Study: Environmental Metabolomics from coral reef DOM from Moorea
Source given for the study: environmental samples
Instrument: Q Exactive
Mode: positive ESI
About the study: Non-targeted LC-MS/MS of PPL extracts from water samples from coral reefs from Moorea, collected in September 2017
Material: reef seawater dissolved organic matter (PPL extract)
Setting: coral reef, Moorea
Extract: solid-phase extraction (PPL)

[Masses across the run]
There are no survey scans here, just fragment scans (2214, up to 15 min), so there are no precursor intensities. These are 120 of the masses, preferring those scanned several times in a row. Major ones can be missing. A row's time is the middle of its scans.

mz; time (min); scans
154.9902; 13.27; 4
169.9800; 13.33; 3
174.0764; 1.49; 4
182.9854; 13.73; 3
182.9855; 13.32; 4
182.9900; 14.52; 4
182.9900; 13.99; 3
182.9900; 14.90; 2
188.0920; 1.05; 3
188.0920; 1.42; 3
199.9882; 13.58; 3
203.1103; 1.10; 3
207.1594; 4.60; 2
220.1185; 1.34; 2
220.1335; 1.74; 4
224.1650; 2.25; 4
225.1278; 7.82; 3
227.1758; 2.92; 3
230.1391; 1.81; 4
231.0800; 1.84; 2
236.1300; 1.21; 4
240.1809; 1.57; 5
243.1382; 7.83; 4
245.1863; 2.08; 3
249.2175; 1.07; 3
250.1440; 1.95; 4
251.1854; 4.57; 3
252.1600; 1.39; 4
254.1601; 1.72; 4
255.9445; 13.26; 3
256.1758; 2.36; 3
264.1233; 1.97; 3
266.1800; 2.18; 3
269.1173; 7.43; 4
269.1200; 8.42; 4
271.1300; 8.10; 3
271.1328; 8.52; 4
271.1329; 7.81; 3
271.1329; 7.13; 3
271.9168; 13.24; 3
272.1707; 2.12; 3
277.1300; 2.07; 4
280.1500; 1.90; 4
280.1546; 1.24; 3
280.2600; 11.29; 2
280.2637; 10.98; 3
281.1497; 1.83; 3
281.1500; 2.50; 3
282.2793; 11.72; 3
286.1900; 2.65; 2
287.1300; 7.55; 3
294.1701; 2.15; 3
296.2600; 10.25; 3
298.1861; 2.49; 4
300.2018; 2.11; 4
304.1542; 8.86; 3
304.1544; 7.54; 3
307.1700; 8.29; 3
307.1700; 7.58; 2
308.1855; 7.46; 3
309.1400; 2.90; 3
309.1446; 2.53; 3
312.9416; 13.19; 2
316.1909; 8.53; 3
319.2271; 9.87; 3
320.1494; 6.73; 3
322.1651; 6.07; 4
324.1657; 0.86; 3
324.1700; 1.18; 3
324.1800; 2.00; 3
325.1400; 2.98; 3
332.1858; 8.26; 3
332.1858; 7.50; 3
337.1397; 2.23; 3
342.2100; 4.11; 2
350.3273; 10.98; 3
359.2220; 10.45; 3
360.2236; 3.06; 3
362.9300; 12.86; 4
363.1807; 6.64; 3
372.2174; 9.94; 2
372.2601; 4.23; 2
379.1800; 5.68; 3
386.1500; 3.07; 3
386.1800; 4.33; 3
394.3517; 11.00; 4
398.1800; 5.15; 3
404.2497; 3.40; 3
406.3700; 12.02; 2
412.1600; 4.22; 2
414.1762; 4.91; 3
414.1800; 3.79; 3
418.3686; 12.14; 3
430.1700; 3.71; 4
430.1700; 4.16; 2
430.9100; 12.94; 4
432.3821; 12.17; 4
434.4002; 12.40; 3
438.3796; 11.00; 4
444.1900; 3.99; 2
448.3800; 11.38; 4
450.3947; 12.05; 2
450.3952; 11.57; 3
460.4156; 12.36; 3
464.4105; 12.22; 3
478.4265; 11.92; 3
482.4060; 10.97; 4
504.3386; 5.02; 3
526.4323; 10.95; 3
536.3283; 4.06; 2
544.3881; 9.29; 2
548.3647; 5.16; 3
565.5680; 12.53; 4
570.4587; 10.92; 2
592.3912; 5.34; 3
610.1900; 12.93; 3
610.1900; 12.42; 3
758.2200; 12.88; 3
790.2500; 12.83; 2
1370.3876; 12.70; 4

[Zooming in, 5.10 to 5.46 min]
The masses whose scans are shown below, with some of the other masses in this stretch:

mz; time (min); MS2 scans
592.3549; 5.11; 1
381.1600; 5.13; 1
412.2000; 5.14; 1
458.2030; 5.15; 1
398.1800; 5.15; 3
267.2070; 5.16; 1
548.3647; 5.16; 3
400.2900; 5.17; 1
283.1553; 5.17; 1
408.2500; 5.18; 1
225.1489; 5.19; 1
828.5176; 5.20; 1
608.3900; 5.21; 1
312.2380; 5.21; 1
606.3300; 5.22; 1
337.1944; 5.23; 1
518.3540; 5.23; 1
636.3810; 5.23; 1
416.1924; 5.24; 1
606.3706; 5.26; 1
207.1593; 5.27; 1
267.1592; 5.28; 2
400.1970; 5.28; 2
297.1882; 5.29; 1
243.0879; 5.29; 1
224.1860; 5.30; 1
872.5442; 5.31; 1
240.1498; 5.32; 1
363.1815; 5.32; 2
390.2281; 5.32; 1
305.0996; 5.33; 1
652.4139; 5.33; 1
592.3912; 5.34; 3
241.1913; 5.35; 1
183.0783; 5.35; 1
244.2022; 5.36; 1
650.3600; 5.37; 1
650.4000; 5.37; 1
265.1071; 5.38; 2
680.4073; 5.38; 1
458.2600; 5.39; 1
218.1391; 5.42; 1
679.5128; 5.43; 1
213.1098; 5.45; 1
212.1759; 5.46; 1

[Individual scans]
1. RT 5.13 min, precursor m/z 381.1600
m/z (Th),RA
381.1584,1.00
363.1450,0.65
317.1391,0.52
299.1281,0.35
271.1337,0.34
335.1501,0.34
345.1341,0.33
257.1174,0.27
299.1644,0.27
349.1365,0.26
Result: No confident formula. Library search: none.

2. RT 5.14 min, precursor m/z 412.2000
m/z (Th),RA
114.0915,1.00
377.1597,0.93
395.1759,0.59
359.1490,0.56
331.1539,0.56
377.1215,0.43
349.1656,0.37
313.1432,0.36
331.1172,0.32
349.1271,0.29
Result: Low-mass fragments fit 114.0915 C6H12NO+. No confident formula. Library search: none.

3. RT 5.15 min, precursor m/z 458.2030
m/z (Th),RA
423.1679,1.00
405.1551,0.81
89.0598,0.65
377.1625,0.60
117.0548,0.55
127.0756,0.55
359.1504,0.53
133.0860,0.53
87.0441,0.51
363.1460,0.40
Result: The ion is C21H32NO10+. Estimated probability 0.99.
Fragment ions:
  87.0441 C4H7O2+
  89.0598 C4H9O2+
  117.0548 C5H9O3+
  127.0756 C7H11O2+
  133.0860 C6H13O3+
  359.1504 C20H23O6+
  405.1551 C21H25O8+

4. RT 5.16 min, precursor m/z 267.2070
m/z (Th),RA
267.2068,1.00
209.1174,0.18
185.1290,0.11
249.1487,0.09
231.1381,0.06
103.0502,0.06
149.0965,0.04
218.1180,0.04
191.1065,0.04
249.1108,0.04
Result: Low-mass fragments fit 149.0965 C10H13O+, 103.0502 C3H7N2O2+. No confident formula. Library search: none.

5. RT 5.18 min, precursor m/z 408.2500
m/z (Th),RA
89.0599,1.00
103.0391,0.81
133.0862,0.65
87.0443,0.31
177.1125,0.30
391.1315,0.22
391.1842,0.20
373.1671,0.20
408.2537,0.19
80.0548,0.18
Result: Tentative composition C21H34N3O5+. The call may need more than this one scan. Estimated probability 0.59.
Fragment ions:
  87.0443 C4H7O2+
  103.0391 C4H7O3+
  408.2537 C21H34N3O5+ precursor

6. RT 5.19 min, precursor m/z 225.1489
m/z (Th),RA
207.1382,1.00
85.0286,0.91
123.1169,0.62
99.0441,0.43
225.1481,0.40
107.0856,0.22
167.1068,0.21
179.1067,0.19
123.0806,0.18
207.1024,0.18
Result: The ion is C13H21O3+. Estimated probability 1.00.
Fragment ions:
  85.0286 C4H5O2+
  99.0441 C5H7O2+
  107.0856 C8H11+
  123.0806 C8H11O+
  123.1169 C9H15+
  167.1068 C10H15O2+
  179.1067 C11H15O2+
  207.1382 C13H19O2+
  225.1481 C13H21O3+ precursor

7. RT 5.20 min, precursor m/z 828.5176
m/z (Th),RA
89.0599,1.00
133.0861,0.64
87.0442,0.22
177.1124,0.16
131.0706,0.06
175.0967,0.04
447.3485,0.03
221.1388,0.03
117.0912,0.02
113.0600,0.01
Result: [M+NH4]+ of C36H74O19, probably OCCOCCOCCOCCOCCOCCOCCOCCOCCOCCOCCOCCOCCOCCOCCOCCOCCOCCO. Estimated probability 0.70. Class: Organooxygen compounds.
Ranked candidates for C36H74O19 [M+NH4]+:
  0.70 OCCOCCOCCOCCOCCOCCOCCOCCOCCOCCOCCOCCOCCOCCOCCOCCOCCOCCO
  0.30 not listed
Fragment ions:
  87.0442 C4H7O2+
  89.0599 C4H9O2+
  131.0706 C6H11O3+
  133.0861 C6H13O3+
  177.1124 C8H17O4+

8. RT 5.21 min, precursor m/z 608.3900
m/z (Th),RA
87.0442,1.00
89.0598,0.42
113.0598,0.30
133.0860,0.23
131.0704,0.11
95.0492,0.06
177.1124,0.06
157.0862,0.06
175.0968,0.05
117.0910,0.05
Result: Low-mass fragments fit 157.0862 C8H13O3+, 133.0860 C6H13O3+, 131.0704 C6H11O3+, 113.0598 C6H9O2+, 95.0492 C6H7O+, 89.0598 C4H9O2+, 87.0442 C4H7O2+. Commonly read as 133.0860 (polyethylene glycol unit), 89.0598 (polyethylene glycol unit), though other structures fit. Candidate ion formulas, none certain: C32H54N3O8+, score 0.24. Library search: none.

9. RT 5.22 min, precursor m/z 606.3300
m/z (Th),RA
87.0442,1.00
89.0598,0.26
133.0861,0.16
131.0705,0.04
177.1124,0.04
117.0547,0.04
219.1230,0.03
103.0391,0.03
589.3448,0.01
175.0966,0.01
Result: Low-mass fragments fit 133.0861 C6H13O3+, 89.0598 C4H9O2+, 87.0442 C4H7O2+. Commonly read as 133.0861 (polyethylene glycol unit), 89.0598 (polyethylene glycol unit), though other structures fit. Candidate ion formulas, none certain: C32H48NO10+, score 0.15. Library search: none.

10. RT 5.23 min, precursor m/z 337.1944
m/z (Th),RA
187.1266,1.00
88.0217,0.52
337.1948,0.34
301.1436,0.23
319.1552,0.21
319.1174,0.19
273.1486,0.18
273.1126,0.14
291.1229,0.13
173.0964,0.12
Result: Candidate ion formulas, none certain: C18H29N2O2S+, score 0.12. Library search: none.

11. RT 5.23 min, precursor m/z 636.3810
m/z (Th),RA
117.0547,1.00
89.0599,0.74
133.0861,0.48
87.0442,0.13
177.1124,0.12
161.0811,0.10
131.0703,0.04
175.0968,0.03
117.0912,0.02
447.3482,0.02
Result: [M+NH4]+ of C27H54O15, probably COC(=O)COCCOCCOCCOCCOCCOCCOCCOCCOCCOCCOCCOCCO. Estimated probability 0.73. Class: Carboxylic acids and derivatives.
Ranked candidates for C27H54O15 [M+NH4]+:
  0.73 COC(=O)COCCOCCOCCOCCOCCOCCOCCOCCOCCOCCOCCOCCO
  0.06 O=C(O)CCOCCOCCOCCOCCOCCOCCOCCOCCOCCOCCOCCOCCO
  0.21 not listed
Fragment ions:
  87.0442 C4H7O2+
  89.0599 C4H9O2+
  117.0547 C5H9O3+
  131.0703 C6H11O3+
  133.0861 C6H13O3+
  161.0811 C7H13O4+
  177.1124 C8H17O4+

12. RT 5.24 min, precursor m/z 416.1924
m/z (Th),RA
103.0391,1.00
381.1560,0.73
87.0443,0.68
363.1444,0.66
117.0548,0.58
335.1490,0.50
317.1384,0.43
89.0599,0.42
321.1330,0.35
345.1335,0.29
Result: C19H30NO9+; most likely C19H26O9 as [M+NH4]+. No structure assigned. A better scan would help confirm this. Estimated probability 0.86.
Fragment ions:
  87.0443 C4H7O2+
  89.0599 C4H9O2+
  103.0391 C4H7O3+
  117.0548 C5H9O3+
  317.1384 C18H21O5+
  321.1330 C17H21O6+
  335.1490 C18H23O6+
  345.1335 C19H21O6+
  363.1444 C19H23O7+
  381.1560 C19H25O8+

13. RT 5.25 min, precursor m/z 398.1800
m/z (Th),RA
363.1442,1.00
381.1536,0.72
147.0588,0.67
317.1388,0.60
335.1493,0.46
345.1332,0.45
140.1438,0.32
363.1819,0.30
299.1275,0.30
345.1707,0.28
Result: The ion is C19H28NO8+. Estimated probability 1.00.
Fragment ions:
  299.1275 C18H19O4+
  317.1388 C18H21O5+
  335.1493 C18H23O6+
  345.1332 C19H21O6+
  363.1442 C19H23O7+
  381.1536 C19H25O8+

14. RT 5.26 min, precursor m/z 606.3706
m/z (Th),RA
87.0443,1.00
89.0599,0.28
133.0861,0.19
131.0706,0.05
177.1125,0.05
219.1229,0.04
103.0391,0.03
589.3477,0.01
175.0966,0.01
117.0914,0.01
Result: C26H56NO14+; most likely C26H52O14 as [M+NH4]+. No structure assigned. Estimated probability 1.00. Class: Carboxylic acids and derivatives.
Ranked candidates for C26H52O14 [M+NH4]+:
  0.23 CC(=O)OCCOCCOCCOCCOCCOCCOCCOCCOCCOCCOCCOCCO (in silico)
  0.77 not listed
Fragment ions:
  87.0443 C4H7O2+
  89.0599 C4H9O2+
  131.0706 C6H11O3+
  133.0861 C6H13O3+
  177.1125 C8H17O4+

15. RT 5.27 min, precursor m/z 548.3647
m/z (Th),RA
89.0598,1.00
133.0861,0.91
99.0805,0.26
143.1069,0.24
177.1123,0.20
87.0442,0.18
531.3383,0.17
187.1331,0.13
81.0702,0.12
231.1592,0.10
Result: C24H54NO12+; most likely C24H50O12 as [M+NH4]+. No structure assigned. Estimated probability 0.99. Class: Organooxygen compounds.
Fragment ions:
  81.0702 C6H9+
  87.0442 C4H7O2+
  89.0598 C4H9O2+
  99.0805 C6H11O+
  133.0861 C6H13O3+
  143.1069 C8H15O2+
  177.1123 C8H17O4+
  187.1331 C10H19O3+
  231.1592 C12H23O4+
  531.3383 C24H51O12+

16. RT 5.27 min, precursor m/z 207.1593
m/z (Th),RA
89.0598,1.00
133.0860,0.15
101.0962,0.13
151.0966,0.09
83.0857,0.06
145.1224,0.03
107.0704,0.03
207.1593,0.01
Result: The ion is C10H23O4+. Estimated probability 1.00. Class: Organooxygen compounds.
Fragment ions:
  83.0857 C6H11+
  89.0598 C4H9O2+
  101.0962 C6H13O+
  133.0860 C6H13O3+
  151.0966 C6H15O4+
  207.1593 C10H23O4+ precursor

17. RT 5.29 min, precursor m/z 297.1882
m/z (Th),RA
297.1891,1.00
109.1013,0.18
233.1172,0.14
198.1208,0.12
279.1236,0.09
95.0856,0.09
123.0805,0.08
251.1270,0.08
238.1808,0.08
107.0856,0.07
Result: Low-mass fragments fit 123.0805 C8H11O+, 109.1013 C8H13+, 107.0856 C8H11+, 95.0856 C7H11+. No confident formula. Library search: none.

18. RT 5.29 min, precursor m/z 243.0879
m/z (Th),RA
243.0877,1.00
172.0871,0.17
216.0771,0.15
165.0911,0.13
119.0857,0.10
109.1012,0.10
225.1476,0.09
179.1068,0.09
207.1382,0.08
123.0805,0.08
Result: [M+H]+ of C12H10N4O2; probably lumichrome, Cc1cc2nc3[nH]c(=O)[nH]c(=O)c3nc2cc1C or a near isomer.

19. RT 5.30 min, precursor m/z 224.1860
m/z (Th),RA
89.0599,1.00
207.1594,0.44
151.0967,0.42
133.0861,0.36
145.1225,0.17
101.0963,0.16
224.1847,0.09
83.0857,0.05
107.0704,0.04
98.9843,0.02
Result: Best structure, with high confidence: Triethylene glycol monobutyl ether, CCCCOCCOCCOCCO (C10H22O4, [M+NH4]+). Estimated probability 0.96. Class: Organooxygen compounds.
Ranked candidates for C10H22O4 [M+NH4]+:
  0.96 Triethylene glycol monobutyl ether, CCCCOCCOCCOCCO
  0.04 not listed
Fragment ions:
  83.0857 C6H11+
  89.0599 C4H9O2+
  101.0963 C6H13O+
  107.0704 C4H11O3+
  145.1225 C8H17O2+
  151.0967 C6H15O4+
  207.1594 C10H23O4+
  224.1847 C10H26NO4+ precursor

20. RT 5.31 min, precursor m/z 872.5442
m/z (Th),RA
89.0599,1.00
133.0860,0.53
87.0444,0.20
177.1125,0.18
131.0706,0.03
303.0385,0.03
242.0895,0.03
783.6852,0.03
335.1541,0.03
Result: [M+NH4]+ of C38H78O20, probably OCCOCCOCCOCCOCCOCCOCCOCCOCCOCCOCCOCCOCCOCCOCCOCCOCCOCCOCCO. Estimated probability 0.73. Class: Organooxygen compounds.
Ranked candidates for C38H78O20 [M+NH4]+:
  0.73 OCCOCCOCCOCCOCCOCCOCCOCCOCCOCCOCCOCCOCCOCCOCCOCCOCCOCCOCCO
  0.27 not listed
Fragment ions:
  87.0444 C4H7O2+
  89.0599 C4H9O2+
  133.0860 C6H13O3+
  177.1125 C8H17O4+

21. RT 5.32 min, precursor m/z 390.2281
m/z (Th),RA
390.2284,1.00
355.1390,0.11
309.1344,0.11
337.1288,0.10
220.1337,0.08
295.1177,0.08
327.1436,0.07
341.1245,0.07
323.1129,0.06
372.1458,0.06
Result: Tentative composition C22H32NO5+. A better scan would help confirm this. Estimated probability 0.74.
Fragment ions:
  220.1337 C13H18NO2+
  390.2284 C22H32NO5+ precursor

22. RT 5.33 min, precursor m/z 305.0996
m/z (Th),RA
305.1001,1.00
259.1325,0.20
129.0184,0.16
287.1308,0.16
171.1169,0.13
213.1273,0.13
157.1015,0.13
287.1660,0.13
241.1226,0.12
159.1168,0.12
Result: Tentative composition C14H18NaO6+. Estimated probability 0.53.
Fragment ions:
  129.0184 C5H5O4+
  157.1015 C12H13+
  159.1168 C12H15+
  305.1001 C14H18NaO6+ precursor

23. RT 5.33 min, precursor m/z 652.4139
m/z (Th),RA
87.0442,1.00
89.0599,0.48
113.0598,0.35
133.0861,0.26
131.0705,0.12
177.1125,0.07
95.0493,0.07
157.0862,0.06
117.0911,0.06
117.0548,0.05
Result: [M+NH4]+ of C28H58O15; best candidate, uncertain: HO-PEG14-OH, OCCOCCOCCOCCOCCOCCOCCOCCOCCOCCOCCOCCOCCOCCO. Estimated probability 0.69.
Ranked candidates for C28H58O15 [M+NH4]+:
  0.69 HO-PEG14-OH, OCCOCCOCCOCCOCCOCCOCCOCCOCCOCCOCCOCCOCCOCCO
  0.31 not listed
Fragment ions:
  87.0442 C4H7O2+
  89.0599 C4H9O2+
  95.0493 C6H7O+
  113.0598 C6H9O2+
  117.0548 C5H9O3+
  117.0911 C6H13O2+
  131.0705 C6H11O3+
  133.0861 C6H13O3+
  157.0862 C8H13O3+
  177.1125 C8H17O4+

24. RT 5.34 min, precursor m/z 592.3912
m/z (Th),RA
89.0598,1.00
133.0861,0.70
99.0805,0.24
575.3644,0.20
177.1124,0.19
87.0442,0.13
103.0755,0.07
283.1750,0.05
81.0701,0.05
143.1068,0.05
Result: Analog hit: dodecaethylene glycol | OCCOCCOCCOCCOCCOCCOCCOCCOCCOCCOCCOCCO | [M+NH4]+ | delta +28.0313 | +C2H4. Likely C26H54O13, observed as [M+NH4]+. The formula is firmer than the structure.
Fragment ions:
  87.0442 C4H7O2+
  89.0598 C4H9O2+
  133.0861 C6H13O3+
  177.1124 C8H17O4+
  575.3644 C26H55O13+

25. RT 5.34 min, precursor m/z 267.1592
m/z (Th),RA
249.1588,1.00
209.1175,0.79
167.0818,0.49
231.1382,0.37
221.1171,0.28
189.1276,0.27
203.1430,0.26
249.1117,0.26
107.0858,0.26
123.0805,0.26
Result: Neutral losses: 2 H2O to 231.1382, C2H6O to 221.1171, CH2O2 + H2O to 203.1430. Low-mass fragments fit 123.0805 C8H11O+, 107.0858 C8H11+. No confident formula. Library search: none.

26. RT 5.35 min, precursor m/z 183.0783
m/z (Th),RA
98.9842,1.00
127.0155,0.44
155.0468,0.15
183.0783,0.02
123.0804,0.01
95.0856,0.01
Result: Best structure, with high confidence: Triethyl phosphate, CCOP(=O)(OCC)OCC (C6H15O4P, [M+H]+). Estimated probability 0.98.
Ranked candidates for C6H15O4P [M+H]+:
  0.98 Triethyl phosphate, CCOP(=O)(OCC)OCC
  0.02 not listed
Fragment ions:
  98.9842 H4O4P+
  127.0155 C2H8O4P+
  155.0468 C4H12O4P+
  183.0783 C6H16O4P+ precursor

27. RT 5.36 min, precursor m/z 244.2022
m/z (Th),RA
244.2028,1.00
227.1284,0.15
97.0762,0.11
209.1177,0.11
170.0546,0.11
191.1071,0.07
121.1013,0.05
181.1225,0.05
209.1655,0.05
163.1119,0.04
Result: C12H26N3O2+; most likely C12H25N3O2 as [M+H]+. No structure assigned.

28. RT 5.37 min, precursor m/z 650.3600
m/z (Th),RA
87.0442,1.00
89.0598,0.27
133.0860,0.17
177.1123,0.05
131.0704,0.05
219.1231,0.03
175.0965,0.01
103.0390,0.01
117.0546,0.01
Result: C27H56NO16+; most likely C27H52O16 as [M+NH4]+. No structure assigned. Estimated probability 0.93. Class: Carboxylic acids and derivatives.
Fragment ions:
  87.0442 C4H7O2+
  89.0598 C4H9O2+
  131.0704 C6H11O3+
  133.0860 C6H13O3+
  177.1123 C8H17O4+

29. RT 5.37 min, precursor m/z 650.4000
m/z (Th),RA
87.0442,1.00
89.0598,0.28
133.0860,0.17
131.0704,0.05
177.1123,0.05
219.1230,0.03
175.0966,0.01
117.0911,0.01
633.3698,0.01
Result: [M+NH4]+ of C28H56O15, probably CC(=O)OCCOCCOCCOCCOCCOCCOCCOCCOCCOCCOCCOCCOCCO. Estimated probability 0.75. Class: Carboxylic acids and derivatives.
Ranked candidates for C28H56O15 [M+NH4]+:
  0.75 CC(=O)OCCOCCOCCOCCOCCOCCOCCOCCOCCOCCOCCOCCOCCO
  0.25 not listed
Fragment ions:
  87.0442 C4H7O2+
  89.0598 C4H9O2+
  131.0704 C6H11O3+
  133.0860 C6H13O3+
  177.1123 C8H17O4+

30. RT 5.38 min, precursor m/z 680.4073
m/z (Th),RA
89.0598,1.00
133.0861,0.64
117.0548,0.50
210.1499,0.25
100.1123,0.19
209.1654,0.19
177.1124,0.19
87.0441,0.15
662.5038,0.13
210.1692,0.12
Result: The ion is C29H62NO16+. Estimated probability 1.00. Class: Carboxylic acids and derivatives.
Fragment ions:
  87.0441 C4H7O2+
  89.0598 C4H9O2+
  117.0548 C5H9O3+
  133.0861 C6H13O3+
  177.1124 C8H17O4+
  210.1499 C12H20NO2+

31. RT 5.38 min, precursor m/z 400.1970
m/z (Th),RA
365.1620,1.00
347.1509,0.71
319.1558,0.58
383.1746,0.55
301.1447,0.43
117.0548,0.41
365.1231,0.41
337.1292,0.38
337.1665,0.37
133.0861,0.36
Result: C19H30NO8+; most likely C19H26O8 as [M+NH4]+. No structure assigned. Estimated probability 0.94.
Fragment ions:
  117.0548 C5H9O3+
  133.0861 C6H13O3+
  301.1447 C18H21O4+
  337.1292 C17H21O7+

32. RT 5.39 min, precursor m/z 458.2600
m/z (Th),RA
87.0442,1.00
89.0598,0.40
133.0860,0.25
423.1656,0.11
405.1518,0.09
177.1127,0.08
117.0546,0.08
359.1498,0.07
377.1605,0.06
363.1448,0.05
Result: C19H40NO11+; most likely C19H36O11 as [M+NH4]+. No structure assigned. Estimated probability 0.78.
Fragment ions:
  87.0442 C4H7O2+
  89.0598 C4H9O2+
  117.0546 C5H9O3+
  133.0860 C6H13O3+
  177.1127 C8H17O4+

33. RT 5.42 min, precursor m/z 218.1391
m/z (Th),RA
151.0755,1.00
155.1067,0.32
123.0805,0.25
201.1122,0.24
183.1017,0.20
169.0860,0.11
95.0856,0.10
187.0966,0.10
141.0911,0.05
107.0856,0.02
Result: The ion is C10H20NO4+. Estimated probability 1.00.
Fragment ions:
  95.0856 C7H11+
  123.0805 C8H11O+
  141.0911 C8H13O2+
  151.0755 C9H11O2+
  155.1067 C9H15O2+
  169.0860 C9H13O3+
  183.1017 C10H15O3+
  187.0966 C9H15O4+
  201.1122 C10H17O4+

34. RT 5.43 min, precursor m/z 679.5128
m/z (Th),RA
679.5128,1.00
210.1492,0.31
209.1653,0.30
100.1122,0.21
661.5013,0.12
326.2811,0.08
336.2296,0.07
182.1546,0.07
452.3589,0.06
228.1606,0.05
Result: [M+H]+ of C36H66N6O6; a weak lead is O=C1CCCCC(=O)NCCCCCCNC(=O)CCCCC(=O)NCCCCCCNC(=O)CCCCC(=O)NCCCCCCN1 or something close to it. Estimated probability 0.51. Class: Lactams.
Ranked candidates for C36H66N6O6 [M+H]+:
  0.35 O=C1CCCCC(=O)NCCCCCCNC(=O)CCCCC(=O)NCCCCCCNC(=O)CCCCC(=O)NCCCCCCN1
  0.65 not listed
Fragment ions:
  100.1122 C6H14N+
  182.1546 C11H20NO+
  209.1653 C12H21N2O+
  210.1492 C12H20NO2+
  228.1606 C12H22NO3+
  326.2811 C18H36N3O2+
  452.3589 C24H46N5O3+
  661.5013 C36H65N6O5+
  679.5128 C36H67N6O6+ precursor

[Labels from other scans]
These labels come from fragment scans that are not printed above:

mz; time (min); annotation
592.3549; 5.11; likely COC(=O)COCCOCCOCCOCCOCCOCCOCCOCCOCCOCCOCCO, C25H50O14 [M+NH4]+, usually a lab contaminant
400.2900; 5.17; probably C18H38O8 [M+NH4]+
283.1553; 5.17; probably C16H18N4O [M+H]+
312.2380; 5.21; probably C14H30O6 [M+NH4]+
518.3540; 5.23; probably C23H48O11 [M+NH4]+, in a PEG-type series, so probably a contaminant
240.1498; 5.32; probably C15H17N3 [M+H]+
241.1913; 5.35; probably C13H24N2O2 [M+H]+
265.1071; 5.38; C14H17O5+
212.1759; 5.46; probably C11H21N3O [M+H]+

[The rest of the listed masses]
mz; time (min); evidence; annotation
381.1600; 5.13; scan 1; unassigned
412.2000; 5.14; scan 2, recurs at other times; unassigned (perhaps background, or a peak's tail)
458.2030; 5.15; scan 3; C21H32NO10+
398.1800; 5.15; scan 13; C19H28NO8+
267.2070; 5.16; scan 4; unassigned
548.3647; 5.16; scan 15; probably C24H50O12 [M+NH4]+, in a PEG-type series, so probably a contaminant
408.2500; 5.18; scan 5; tentatively C21H34N3O5+
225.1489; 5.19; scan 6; C13H21O3+
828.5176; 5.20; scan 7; likely OCCOCCOCCOCCOCCOCCOCCOCCOCCOCCOCCOCCOCCOCCOCCOCCOCCOCCO, C36H74O19 [M+NH4]+, usually a lab contaminant
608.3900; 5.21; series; probably an ethoxylated polymer, one of a series 44.026 Da apart in neutral mass
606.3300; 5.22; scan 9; unassigned
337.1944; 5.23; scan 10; unassigned
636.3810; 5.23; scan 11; likely COC(=O)COCCOCCOCCOCCOCCOCCOCCOCCOCCOCCOCCOCCO, C27H54O15 [M+NH4]+, usually a lab contaminant
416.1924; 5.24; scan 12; probably C19H26O9 [M+NH4]+
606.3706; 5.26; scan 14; probably C26H52O14 [M+NH4]+
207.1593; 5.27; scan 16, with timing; probably [M+H]+ of the molecule that gives 224.1860 (Triethylene glycol monobutyl ether), usually a lab contaminant
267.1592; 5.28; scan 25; unassigned
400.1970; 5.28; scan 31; probably C19H26O8 [M+NH4]+
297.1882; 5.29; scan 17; unassigned
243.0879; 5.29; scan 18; likely lumichrome or an isomer, C12H10N4O2 [M+H]+
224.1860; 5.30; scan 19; Triethylene glycol monobutyl ether, C10H22O4 [M+NH4]+, usually a lab contaminant
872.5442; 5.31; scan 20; likely OCCOCCOCCOCCOCCOCCOCCOCCOCCOCCOCCOCCOCCOCCOCCOCCOCCOCCOCCO, C38H78O20 [M+NH4]+, usually a lab contaminant
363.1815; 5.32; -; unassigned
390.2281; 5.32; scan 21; tentatively C22H32NO5+
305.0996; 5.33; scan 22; tentatively C14H18NaO6+
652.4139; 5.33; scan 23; tentatively HO-PEG14-OH, C28H58O15 [M+NH4]+, usually a lab contaminant
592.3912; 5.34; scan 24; probably C26H54O13 [M+NH4]+, in a PEG-type series, so probably a contaminant
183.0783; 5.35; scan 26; Triethyl phosphate, C6H15O4P [M+H]+, usually a lab contaminant
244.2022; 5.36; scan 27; probably C12H25N3O2 [M+H]+
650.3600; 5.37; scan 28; probably C27H52O16 [M+NH4]+
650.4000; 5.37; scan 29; likely CC(=O)OCCOCCOCCOCCOCCOCCOCCOCCOCCOCCOCCOCCOCCO, C28H56O15 [M+NH4]+, usually a lab contaminant
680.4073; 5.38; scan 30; C29H62NO16+, in a PEG-type series, so probably a contaminant
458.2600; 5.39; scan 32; probably C19H36O11 [M+NH4]+
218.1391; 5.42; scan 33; C10H20NO4+
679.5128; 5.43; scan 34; tentatively O=C1CCCCC(=O)NCCCCCCNC(=O)CCCCC(=O)NCCCCCCNC(=O)CCCCC(=O)NCCCCCCN1 or an isomer, C36H66N6O6 [M+H]+, usually a lab contaminant
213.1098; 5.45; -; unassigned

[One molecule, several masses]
- At 5.30 min, 2 masses probably come from one molecule, Triethylene glycol monobutyl ether (C10H22O4), usually a lab contaminant: 224.1860 [M+NH4]+ and 207.1593 [M+H]+.